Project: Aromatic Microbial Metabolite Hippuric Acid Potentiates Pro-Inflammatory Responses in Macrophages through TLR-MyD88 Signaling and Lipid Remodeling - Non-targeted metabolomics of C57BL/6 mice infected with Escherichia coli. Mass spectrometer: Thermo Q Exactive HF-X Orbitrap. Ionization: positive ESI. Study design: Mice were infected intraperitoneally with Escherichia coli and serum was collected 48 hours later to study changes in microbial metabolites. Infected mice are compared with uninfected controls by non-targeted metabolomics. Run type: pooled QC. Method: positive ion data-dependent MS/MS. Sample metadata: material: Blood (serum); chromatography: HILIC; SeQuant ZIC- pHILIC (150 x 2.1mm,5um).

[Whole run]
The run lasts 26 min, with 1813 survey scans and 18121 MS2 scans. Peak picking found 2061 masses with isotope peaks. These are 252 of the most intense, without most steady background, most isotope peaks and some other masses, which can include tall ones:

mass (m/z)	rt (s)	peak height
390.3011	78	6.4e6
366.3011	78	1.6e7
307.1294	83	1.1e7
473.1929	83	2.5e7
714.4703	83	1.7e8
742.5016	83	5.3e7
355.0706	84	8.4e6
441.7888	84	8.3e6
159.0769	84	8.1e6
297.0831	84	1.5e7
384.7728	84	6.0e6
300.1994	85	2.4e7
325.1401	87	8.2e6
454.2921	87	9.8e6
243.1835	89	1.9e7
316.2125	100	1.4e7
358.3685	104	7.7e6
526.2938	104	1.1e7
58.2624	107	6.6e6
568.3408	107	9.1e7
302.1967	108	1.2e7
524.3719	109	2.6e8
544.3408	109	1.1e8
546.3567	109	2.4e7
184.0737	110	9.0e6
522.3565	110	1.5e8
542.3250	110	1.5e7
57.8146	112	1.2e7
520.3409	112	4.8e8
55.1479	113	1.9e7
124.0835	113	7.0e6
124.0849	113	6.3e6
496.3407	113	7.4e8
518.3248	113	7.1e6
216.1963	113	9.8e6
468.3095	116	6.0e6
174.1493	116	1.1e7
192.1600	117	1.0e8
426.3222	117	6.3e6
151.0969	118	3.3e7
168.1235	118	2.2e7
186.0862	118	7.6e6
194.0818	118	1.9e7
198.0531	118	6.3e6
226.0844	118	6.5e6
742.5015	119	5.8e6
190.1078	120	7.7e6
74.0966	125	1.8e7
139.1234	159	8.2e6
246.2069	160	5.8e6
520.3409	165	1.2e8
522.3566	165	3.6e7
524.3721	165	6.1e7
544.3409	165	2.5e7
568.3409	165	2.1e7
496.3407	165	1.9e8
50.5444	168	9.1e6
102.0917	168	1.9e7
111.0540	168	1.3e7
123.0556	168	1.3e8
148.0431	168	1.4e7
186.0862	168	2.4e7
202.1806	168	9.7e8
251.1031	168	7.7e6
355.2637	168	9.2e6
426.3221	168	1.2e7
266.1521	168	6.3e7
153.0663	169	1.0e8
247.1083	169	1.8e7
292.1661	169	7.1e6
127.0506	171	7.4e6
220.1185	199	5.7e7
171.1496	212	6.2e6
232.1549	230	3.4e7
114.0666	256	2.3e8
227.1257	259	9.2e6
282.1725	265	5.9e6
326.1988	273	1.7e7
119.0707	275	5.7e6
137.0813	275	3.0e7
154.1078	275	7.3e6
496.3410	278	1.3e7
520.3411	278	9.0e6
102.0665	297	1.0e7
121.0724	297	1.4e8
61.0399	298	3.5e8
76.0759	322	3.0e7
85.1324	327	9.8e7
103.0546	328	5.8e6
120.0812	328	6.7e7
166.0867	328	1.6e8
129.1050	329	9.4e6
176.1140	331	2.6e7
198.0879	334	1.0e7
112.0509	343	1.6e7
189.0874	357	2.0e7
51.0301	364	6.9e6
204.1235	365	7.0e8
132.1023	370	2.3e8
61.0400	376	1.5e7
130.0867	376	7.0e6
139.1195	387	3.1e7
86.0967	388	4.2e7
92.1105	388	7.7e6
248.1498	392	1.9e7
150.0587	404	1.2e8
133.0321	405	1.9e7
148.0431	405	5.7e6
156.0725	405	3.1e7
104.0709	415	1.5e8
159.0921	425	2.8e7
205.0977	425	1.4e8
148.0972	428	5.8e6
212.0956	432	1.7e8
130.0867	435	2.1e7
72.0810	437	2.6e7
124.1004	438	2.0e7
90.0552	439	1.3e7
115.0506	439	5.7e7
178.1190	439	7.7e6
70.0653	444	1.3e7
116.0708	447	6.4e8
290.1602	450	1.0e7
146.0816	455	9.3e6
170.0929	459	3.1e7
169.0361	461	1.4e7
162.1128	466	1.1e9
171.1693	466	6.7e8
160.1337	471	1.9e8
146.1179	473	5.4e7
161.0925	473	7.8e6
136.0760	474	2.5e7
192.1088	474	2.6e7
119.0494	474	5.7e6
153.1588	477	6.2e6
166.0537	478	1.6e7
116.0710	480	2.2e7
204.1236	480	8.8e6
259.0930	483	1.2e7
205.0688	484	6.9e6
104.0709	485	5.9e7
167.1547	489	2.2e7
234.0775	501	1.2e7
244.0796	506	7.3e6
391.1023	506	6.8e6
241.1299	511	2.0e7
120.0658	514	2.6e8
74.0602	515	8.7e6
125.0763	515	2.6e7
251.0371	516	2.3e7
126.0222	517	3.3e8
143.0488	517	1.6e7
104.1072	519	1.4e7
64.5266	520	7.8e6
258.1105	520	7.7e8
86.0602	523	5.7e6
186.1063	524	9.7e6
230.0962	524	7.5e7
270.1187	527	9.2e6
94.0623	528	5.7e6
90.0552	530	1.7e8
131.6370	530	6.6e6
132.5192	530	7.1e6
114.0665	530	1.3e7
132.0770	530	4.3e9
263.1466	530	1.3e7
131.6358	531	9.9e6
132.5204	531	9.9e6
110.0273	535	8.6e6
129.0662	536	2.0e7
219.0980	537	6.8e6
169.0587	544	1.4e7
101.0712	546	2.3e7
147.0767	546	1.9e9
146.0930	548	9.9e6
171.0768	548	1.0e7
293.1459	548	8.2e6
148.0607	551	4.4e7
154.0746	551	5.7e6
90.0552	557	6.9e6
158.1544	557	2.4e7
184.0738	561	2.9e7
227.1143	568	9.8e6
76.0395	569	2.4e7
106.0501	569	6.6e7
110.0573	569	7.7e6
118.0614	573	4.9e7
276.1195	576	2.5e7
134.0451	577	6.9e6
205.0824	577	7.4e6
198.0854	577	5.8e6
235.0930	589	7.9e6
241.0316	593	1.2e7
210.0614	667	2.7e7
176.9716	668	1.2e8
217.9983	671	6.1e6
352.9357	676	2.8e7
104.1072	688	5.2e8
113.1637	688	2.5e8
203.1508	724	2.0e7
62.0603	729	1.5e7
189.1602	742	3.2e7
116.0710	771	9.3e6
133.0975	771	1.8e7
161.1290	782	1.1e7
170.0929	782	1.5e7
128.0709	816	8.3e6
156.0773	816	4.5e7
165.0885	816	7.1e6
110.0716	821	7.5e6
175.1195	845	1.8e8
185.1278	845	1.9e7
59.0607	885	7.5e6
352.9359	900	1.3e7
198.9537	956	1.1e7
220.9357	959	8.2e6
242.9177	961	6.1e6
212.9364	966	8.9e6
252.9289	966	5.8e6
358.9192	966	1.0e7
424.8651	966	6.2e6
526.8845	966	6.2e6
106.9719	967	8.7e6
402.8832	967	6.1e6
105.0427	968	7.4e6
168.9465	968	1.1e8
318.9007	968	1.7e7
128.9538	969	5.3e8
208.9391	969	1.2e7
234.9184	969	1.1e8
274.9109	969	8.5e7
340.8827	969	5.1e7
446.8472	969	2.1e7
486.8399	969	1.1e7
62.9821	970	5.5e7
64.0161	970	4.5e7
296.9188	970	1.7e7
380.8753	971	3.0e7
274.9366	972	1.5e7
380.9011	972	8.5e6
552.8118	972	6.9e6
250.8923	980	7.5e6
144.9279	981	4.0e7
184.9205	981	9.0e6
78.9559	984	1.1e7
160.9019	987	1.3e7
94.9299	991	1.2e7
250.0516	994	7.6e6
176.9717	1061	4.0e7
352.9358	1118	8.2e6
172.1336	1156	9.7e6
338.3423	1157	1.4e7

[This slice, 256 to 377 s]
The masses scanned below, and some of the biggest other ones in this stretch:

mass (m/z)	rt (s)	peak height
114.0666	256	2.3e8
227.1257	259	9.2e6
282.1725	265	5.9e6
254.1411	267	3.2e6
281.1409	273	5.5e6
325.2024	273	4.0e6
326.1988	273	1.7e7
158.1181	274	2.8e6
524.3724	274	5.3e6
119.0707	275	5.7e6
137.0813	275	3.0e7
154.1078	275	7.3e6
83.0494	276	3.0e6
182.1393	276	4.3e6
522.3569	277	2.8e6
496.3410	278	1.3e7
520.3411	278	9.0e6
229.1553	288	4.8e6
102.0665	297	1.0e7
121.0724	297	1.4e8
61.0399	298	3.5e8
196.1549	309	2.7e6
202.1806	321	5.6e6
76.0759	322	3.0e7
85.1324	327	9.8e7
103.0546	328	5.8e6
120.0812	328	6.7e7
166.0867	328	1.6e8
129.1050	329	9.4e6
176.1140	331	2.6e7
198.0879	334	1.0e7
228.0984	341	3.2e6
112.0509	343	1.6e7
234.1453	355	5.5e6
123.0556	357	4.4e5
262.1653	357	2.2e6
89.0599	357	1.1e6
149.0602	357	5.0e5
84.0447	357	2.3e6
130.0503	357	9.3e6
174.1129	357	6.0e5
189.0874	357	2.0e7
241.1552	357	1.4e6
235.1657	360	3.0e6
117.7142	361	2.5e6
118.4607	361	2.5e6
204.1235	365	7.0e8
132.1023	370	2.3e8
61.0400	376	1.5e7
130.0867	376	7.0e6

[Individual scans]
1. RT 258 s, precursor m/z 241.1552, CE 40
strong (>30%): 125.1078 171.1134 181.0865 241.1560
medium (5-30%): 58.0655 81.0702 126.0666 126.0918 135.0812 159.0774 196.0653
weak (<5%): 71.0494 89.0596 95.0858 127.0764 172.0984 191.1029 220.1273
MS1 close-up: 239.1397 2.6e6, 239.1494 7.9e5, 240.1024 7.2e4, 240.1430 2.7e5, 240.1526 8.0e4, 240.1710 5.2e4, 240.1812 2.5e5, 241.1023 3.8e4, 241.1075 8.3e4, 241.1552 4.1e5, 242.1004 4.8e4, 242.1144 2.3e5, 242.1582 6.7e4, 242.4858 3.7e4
Ion formula C12H21N2O3+; adduct and structure open.
Peak formulas, by exact mass: 241.1560 C12H21N2O3+ precursor; 181.0865 C10H13O3+ loss of C2H8N2; 171.1134 C8H15N2O2+ loss of C4H6O; 159.0774 C6H11N2O3+ loss of C6H10; 135.0812 C9H11O+ loss of C3H10N2O2; 126.0918 C7H12NO+ loss of C5H9NO2; 125.1078 C7H13N2+ loss of C5H8O3; 95.0858 C7H11+ loss of C5H10N2O3; 81.0702 C6H9+ loss of C6H12N2O3; 71.0494 C4H7O+ loss of C8H14N2O2; 58.0655 C3H8N+ loss of C9H13NO3

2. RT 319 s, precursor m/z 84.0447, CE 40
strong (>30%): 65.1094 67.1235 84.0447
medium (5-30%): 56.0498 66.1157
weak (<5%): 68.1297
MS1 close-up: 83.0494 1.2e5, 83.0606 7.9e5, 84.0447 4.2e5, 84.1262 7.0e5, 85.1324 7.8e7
Ion formula C4H6NO+; adduct and structure open. This scan alone may not settle the call. Much of the strong signal is not assigned to this ion. The spectrum may be mixed.

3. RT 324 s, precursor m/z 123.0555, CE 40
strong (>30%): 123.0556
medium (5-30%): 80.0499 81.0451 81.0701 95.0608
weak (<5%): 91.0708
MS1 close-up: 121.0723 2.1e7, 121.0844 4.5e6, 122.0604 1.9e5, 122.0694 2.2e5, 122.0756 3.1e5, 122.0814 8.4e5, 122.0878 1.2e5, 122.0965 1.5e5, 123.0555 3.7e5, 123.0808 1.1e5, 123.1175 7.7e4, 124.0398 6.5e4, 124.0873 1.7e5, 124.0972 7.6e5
Likely formula C6H6N2O ([M+H]+, ion C6H7N2O+).
Candidates, with the chance of each: 2-Acetylpyrazine, CC(=O)c1cnccn1 as [M+H]+: 41%; gaboxadol, Oc1noc2c1CCNC2 as [M+H-H2O]+: 8%; 3-methylidene-1H-1,4-diazepin-2-one, C=C1N=CC=CNC1=O as [M+H]+: 7%; 1-pyrazin-2-ylethenol, C=C(O)c1cnccn1 as [M+H]+: 6%; none of these: 38%
Peak formulas, by exact mass: 123.0556 C6H7N2O+ precursor; 95.0608 C5H7N2+ loss of CO; 81.0451 C4H5N2+ loss of C2H2O; 80.0499 C5H6N+ loss of HNCO

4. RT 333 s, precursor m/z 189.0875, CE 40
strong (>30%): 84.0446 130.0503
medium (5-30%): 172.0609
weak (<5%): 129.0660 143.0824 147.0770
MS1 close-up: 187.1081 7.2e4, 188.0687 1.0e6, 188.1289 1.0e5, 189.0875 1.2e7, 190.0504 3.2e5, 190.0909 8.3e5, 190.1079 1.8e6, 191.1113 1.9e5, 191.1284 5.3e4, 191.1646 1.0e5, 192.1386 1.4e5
[M+H]+ of Aceglutamide (C7H12N2O4); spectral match. CC(=O)NC(CCC(N)=O)C(=O)O.
Peak formulas, by exact mass: 172.0609 C7H10NO4+ loss of NH3; 147.0770 C5H11N2O3+ loss of C2H2O; 143.0824 C6H11N2O2+ loss of CH2O2; 130.0503 C5H8NO3+ loss of C2H5NO; 129.0660 C5H9N2O2+ loss of C2H4O2; 84.0446 C4H6NO+ loss of C3H7NO3

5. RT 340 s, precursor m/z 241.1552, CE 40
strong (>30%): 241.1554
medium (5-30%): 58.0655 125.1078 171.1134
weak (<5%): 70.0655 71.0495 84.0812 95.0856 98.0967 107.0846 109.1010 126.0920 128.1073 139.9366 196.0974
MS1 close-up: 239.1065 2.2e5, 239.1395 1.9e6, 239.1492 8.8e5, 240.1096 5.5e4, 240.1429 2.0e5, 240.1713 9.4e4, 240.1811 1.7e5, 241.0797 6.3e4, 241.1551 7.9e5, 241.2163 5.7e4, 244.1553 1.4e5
Best ion formula, uncertain: C12H21N2O3+.
Peak formulas, by exact mass: 241.1554 C12H21N2O3+ precursor; 196.0974 C10H14NO3+ loss of C2H7N; 171.1134 C8H15N2O2+ loss of C4H6O; 128.1073 C7H14NO+ loss of C5H7NO2; 126.0920 C7H12NO+ loss of C5H9NO2; 125.1078 C7H13N2+ loss of C5H8O3; 84.0812 C5H10N+ loss of C7H11NO3; 70.0655 C4H8N+ loss of C8H13NO3; 58.0655 C3H8N+ loss of C9H13NO3

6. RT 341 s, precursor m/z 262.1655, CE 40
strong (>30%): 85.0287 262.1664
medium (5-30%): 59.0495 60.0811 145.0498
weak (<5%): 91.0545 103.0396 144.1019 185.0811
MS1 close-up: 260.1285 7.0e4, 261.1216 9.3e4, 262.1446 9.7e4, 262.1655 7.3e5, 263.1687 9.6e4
acylcarnitine; CAR 5:0;O; C12H23NO5; [M+H]+.
Peak formulas, by exact mass: 262.1664 C12H24NO5+ precursor; 145.0498 C6H9O4+ loss of C6H15NO; 144.1019 C7H14NO2+ loss of C5H10O3; 85.0287 C4H5O2+ loss of C8H19NO3; 60.0811 C3H10N+; 59.0495 C3H7O+

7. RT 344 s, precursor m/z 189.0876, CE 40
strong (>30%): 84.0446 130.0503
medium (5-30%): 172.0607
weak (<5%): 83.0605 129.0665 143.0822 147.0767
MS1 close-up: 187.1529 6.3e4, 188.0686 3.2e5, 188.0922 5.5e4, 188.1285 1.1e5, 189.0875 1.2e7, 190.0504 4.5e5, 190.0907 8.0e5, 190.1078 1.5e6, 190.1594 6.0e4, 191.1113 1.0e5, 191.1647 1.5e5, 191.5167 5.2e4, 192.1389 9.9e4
Neutral formula C7H12N2O4 ([M+H]+); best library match Aceglutamide, SMILES N(C(C)=O)C(CCC(N)=O)C(=O)O.
Peak formulas, by exact mass: 172.0607 C7H10NO4+ loss of NH3; 147.0767 C5H11N2O3+ loss of C2H2O; 143.0822 C6H11N2O2+ loss of CH2O2; 130.0503 C5H8NO3+ loss of C2H5NO; 129.0665 C5H9N2O2+ loss of C2H4O2; 84.0446 C4H6NO+ loss of C3H7NO3; 83.0605 C4H7N2+ loss of C3H6O4

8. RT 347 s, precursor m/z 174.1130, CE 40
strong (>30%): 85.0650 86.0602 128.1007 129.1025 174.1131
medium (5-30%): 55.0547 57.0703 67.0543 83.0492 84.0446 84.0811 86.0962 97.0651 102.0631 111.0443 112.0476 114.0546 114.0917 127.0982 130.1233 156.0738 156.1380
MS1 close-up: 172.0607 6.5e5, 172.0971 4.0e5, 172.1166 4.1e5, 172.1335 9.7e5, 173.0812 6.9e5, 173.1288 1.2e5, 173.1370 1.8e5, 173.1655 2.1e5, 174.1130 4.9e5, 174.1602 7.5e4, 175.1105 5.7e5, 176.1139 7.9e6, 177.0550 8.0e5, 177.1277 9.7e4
Best ion formula, uncertain: C8H16NO3+.

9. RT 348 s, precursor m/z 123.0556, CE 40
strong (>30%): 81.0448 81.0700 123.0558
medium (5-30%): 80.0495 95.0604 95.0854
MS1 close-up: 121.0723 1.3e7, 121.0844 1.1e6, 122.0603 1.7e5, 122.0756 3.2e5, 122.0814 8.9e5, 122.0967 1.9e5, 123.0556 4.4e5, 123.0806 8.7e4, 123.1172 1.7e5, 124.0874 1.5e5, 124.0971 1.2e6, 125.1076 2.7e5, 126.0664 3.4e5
Likely formula C6H6N2O ([M+H]+, ion C6H7N2O+).
Candidates, with the chance of each: 2-Acetylpyrazine, CC(=O)c1cnccn1 as [M+H]+: 41%; imidazole propionate, O=C(O)CCc1c[nH]cn1 as [M+H-H2O]+: 13%; 1-pyrazin-2-ylethenol, C=C(O)c1cnccn1 as [M+H]+: 6%; none of these: 40%
Peak formulas, by exact mass: 123.0558 C6H7N2O+ precursor; 95.0604 C5H7N2+ loss of CO; 81.0448 C4H5N2+ loss of C2H2O; 80.0495 C5H6N+ loss of HNCO

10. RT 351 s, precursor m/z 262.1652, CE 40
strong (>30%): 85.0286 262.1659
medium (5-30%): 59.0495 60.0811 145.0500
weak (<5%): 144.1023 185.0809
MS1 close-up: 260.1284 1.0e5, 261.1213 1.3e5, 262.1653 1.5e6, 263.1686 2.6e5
[M+H]+ of CAR 5:0;O, C12H23NO5 (rule-based lipid annotation).
Peak formulas, by exact mass: 262.1659 C12H24NO5+ precursor; 145.0500 C6H9O4+ loss of C6H15NO; 144.1023 C7H14NO2+ loss of C5H10O3; 85.0286 C4H5O2+ loss of C8H19NO3; 60.0811 C3H10N+; 59.0495 C3H7O+

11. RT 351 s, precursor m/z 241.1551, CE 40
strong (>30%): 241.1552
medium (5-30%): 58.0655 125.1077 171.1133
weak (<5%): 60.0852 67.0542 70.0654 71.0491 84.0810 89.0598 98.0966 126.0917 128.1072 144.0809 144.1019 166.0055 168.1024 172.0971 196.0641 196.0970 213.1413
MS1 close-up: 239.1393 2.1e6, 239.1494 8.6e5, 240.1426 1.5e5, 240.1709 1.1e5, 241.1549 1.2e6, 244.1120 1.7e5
Best ion formula, uncertain: C12H21N2O3+.
Peak formulas, by exact mass: 241.1552 C12H21N2O3+ precursor; 196.0970 C10H14NO3+ loss of C2H7N; 172.0971 C8H14NO3+ loss of C4H7N; 171.1133 C8H15N2O2+ loss of C4H6O; 144.1019 C7H14NO2+ loss of C5H7NO; 128.1072 C7H14NO+ loss of C5H7NO2; 126.0917 C7H12NO+ loss of C5H9NO2; 125.1077 C7H13N2+ loss of C5H8O3; 98.0966 C6H12N+ loss of C6H9NO3; 84.0810 C5H10N+ loss of C7H11NO3; 71.0491 C4H7O+ loss of C8H14N2O2; 70.0654 C4H8N+ loss of C8H13NO3; 58.0655 C3H8N+ loss of C9H13NO3

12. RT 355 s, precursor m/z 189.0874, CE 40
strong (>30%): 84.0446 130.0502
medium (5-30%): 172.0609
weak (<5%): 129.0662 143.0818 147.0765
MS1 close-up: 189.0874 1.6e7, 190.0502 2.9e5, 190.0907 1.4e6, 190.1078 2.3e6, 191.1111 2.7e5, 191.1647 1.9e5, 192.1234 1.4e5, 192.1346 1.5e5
[M+H]+, C7H12N2O4, N(C(C)=O)C(CCC(N)=O)C(=O)O, Aceglutamide [level 2].
Peak formulas, by exact mass: 172.0609 C7H10NO4+ loss of NH3; 147.0765 C5H11N2O3+ loss of C2H2O; 143.0818 C6H11N2O2+ loss of CH2O2; 130.0502 C5H8NO3+ loss of C2H5NO; 129.0662 C5H9N2O2+ loss of C2H4O2; 84.0446 C4H6NO+ loss of C3H7NO3

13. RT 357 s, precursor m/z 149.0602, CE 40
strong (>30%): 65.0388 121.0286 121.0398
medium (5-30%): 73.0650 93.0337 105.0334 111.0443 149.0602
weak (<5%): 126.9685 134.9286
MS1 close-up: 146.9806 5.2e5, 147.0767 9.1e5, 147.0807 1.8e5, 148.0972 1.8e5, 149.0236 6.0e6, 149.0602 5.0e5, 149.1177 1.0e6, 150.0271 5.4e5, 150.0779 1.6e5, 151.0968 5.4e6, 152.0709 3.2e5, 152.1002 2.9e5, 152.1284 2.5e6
Ion formula C9H9O2+; adduct and structure open.
Candidates for C9H10O3 [M+H-H2O]+, with the chance of each: Ethyl salicylate, CCOC(=O)c1ccccc1O: 20%; 2-Ethoxybenzoic acid, CCOc1ccccc1C(=O)O: 3%; none of these: 77%
Peak formulas, by exact mass: 149.0602 C9H9O2+ precursor; 121.0286 C7H5O2+ loss of C2H4; 111.0443 C6H7O2+ loss of C3H2; 105.0334 C7H5O+ loss of C2H4O; 93.0337 C6H5O+ loss of C3H4O; 65.0388 C5H5+ loss of C4H4O2

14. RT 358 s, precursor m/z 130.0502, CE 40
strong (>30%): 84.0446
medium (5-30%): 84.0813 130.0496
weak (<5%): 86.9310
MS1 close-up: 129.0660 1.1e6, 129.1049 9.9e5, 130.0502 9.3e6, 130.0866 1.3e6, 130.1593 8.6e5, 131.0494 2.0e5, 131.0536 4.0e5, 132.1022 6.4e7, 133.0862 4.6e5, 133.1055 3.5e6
This mass peaks at the same time as that of scan 4, which has this ion among its fragments, so it may be a piece formed before the scan. From this scan alone: Ion formula C5H8NO3+; adduct and structure open. May be an in-source fragment.
Peak formulas, by exact mass: 130.0496 C5H8NO3+ precursor; 84.0446 C4H6NO+ loss of CH2O2

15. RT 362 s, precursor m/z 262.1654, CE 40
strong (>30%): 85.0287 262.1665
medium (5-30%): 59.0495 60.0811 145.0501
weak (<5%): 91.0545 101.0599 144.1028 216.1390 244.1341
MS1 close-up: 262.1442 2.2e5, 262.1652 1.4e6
Lipid: CAR 5:0;O (C12H23NO5, [M+H]+).
Peak formulas, by exact mass: 262.1665 C12H24NO5+ precursor; 145.0501 C6H9O4+ loss of C6H15NO; 144.1028 C7H14NO2+ loss of C5H10O3; 85.0287 C4H5O2+ loss of C8H19NO3; 60.0811 C3H10N+; 59.0495 C3H7O+

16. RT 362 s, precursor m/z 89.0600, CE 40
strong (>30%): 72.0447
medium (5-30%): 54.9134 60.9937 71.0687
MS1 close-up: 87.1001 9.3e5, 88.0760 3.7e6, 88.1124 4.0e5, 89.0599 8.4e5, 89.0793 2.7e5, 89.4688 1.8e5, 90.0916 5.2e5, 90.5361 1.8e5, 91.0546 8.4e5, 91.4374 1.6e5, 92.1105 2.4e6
Best ion formula, uncertain: C4H9O2+. Much of the strong signal is not assigned to this ion.

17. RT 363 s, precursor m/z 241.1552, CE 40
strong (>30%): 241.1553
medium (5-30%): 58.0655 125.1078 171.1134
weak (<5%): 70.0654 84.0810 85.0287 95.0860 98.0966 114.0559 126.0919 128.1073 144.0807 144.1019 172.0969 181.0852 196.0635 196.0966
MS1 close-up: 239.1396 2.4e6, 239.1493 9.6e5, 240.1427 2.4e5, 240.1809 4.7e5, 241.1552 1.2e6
Best ion formula, uncertain: C12H21N2O3+.
Peak formulas, by exact mass: 241.1553 C12H21N2O3+ precursor; 196.0966 C10H14NO3+ loss of C2H7N; 172.0969 C8H14NO3+ loss of C4H7N; 171.1134 C8H15N2O2+ loss of C4H6O; 144.1019 C7H14NO2+ loss of C5H7NO; 144.0807 C10H10N+; 128.1073 C7H14NO+ loss of C5H7NO2; 126.0919 C7H12NO+ loss of C5H9NO2; 125.1078 C7H13N2+ loss of C5H8O3; 98.0966 C6H12N+ loss of C6H9NO3; 95.0860 C7H11+ loss of C5H10N2O3; 84.0810 C5H10N+ loss of C7H11NO3; 70.0654 C4H8N+ loss of C8H13NO3; 58.0655 C3H8N+ loss of C9H13NO3

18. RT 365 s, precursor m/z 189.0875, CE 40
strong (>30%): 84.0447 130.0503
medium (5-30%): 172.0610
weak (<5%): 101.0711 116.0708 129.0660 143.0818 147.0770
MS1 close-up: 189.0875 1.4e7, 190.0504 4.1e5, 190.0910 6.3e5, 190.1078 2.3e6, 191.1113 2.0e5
[M+H]+ of Aceglutamide (C7H12N2O4); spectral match. C(CCC(N)=O)(NC(C)=O)C(=O)O.
Peak formulas, by exact mass: 172.0610 C7H10NO4+ loss of NH3; 147.0770 C5H11N2O3+ loss of C2H2O; 143.0818 C6H11N2O2+ loss of CH2O2; 130.0503 C5H8NO3+ loss of C2H5NO; 129.0660 C5H9N2O2+ loss of C2H4O2; 101.0711 C4H9N2O+ loss of C3H4O3; 84.0447 C4H6NO+ loss of C3H7NO3

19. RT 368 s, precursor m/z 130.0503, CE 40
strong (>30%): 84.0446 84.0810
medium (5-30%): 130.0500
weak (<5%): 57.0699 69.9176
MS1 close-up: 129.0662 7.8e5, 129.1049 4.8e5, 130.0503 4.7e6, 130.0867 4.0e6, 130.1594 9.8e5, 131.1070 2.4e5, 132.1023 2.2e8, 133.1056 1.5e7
This mass peaks at the same time as that of scan 4, which has this ion among its fragments, so it may be a piece broken off in the ion source. From this scan alone: Ion formula C5H8NO3+; adduct and structure open. May be an in-source fragment.
Peak formulas, by exact mass: 130.0500 C5H8NO3+ precursor; 84.0446 C4H6NO+ loss of CH2O2

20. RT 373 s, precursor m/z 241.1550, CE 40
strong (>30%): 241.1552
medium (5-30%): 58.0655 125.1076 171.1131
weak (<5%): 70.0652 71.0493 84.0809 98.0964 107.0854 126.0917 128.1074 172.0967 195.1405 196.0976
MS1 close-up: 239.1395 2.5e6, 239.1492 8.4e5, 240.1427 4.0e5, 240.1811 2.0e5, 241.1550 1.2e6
Best ion formula, uncertain: C12H21N2O3+.
Peak formulas, by exact mass: 241.1552 C12H21N2O3+ precursor; 196.0976 C10H14NO3+ loss of C2H7N; 172.0967 C8H14NO3+ loss of C4H7N; 171.1131 C8H15N2O2+ loss of C4H6O; 128.1074 C7H14NO+ loss of C5H7NO2; 126.0917 C7H12NO+ loss of C5H9NO2; 125.1076 C7H13N2+ loss of C5H8O3; 98.0964 C6H12N+ loss of C6H9NO3; 84.0809 C5H10N+ loss of C7H11NO3; 71.0493 C4H7O+ loss of C8H14N2O2; 70.0652 C4H8N+ loss of C8H13NO3; 58.0655 C3H8N+ loss of C9H13NO3

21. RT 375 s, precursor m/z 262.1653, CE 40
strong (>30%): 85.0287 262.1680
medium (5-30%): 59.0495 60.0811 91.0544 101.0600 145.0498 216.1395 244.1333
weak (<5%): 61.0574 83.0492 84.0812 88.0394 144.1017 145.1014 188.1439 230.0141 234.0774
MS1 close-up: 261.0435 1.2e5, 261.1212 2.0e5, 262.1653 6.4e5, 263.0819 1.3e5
Lipid: CAR 5:0;O (C12H23NO5, [M+H]+).
Peak formulas, by exact mass: 262.1680 C12H24NO5+ precursor; 145.0498 C6H9O4+ loss of C6H15NO; 101.0600 C5H9O2+ loss of C7H15NO3; 91.0544 C7H7+; 85.0287 C4H5O2+ loss of C8H19NO3; 60.0811 C3H10N+; 59.0495 C3H7O+

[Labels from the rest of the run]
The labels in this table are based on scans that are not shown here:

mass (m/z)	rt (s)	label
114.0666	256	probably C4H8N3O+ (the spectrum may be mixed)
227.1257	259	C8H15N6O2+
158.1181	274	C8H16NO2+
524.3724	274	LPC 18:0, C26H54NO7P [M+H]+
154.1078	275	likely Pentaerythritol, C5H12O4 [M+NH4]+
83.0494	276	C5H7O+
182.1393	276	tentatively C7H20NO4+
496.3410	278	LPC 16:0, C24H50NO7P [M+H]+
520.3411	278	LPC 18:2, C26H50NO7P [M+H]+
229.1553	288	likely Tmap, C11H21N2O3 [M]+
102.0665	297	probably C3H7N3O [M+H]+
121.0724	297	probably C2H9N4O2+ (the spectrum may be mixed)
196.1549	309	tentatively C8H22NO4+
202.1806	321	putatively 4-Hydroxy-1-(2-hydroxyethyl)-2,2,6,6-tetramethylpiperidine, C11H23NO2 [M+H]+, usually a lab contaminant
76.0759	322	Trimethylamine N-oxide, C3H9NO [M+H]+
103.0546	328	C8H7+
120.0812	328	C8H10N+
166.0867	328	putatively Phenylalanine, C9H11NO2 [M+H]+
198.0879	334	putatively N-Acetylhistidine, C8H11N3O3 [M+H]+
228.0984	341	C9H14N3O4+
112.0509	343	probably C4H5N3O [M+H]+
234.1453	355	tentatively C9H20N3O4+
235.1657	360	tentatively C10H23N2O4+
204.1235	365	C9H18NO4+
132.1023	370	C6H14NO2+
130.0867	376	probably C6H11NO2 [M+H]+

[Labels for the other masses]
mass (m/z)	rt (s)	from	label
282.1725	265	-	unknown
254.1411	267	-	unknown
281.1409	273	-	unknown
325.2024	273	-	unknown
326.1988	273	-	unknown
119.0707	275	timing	probably [M+H-H2O]+ of the molecule that gives 154.1078 (likely Pentaerythritol)
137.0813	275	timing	probably [M+H]+ of the molecule that gives 154.1078 (likely Pentaerythritol)
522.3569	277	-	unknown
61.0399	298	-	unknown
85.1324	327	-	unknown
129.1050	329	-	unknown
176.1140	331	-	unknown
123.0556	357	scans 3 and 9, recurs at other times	probably C6H6N2O [M+H]+ (perhaps background, or a peak's tail)
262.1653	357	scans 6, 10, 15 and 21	CAR 5:0;O, C12H23NO5 [M+H]+
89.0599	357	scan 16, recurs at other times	tentatively C4H9O2+ (the spectrum may be mixed) (perhaps background, or a peak's tail)
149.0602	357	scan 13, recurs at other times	C9H9O2+ (perhaps background, or a peak's tail)
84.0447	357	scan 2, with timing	C4H6NO+, probably an in-source fragment of the molecule that gives 189.0874 (putatively Aceglutamide)
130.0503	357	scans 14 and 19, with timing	C5H8NO3+, probably an in-source fragment of the molecule that gives 189.0874 (putatively Aceglutamide)
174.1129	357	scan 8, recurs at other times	tentatively C8H16NO3+ (perhaps background, or a peak's tail)
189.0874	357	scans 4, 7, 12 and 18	putatively Aceglutamide, C7H12N2O4 [M+H]+
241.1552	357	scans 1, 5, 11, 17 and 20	C12H21N2O3+
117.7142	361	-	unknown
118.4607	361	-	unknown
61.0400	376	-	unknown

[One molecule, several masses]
- At 275 s, 3 masses probably come from one molecule, likely Pentaerythritol (C5H12O4): 154.1078 [M+NH4]+, 137.0813 [M+H]+ and 119.0707 [M+H-H2O]+.
- At 357 s, 3 masses probably come from one molecule, putatively Aceglutamide (C7H12N2O4): 189.0874 [M+H]+, 84.0447 fragment and 130.0503 fragment.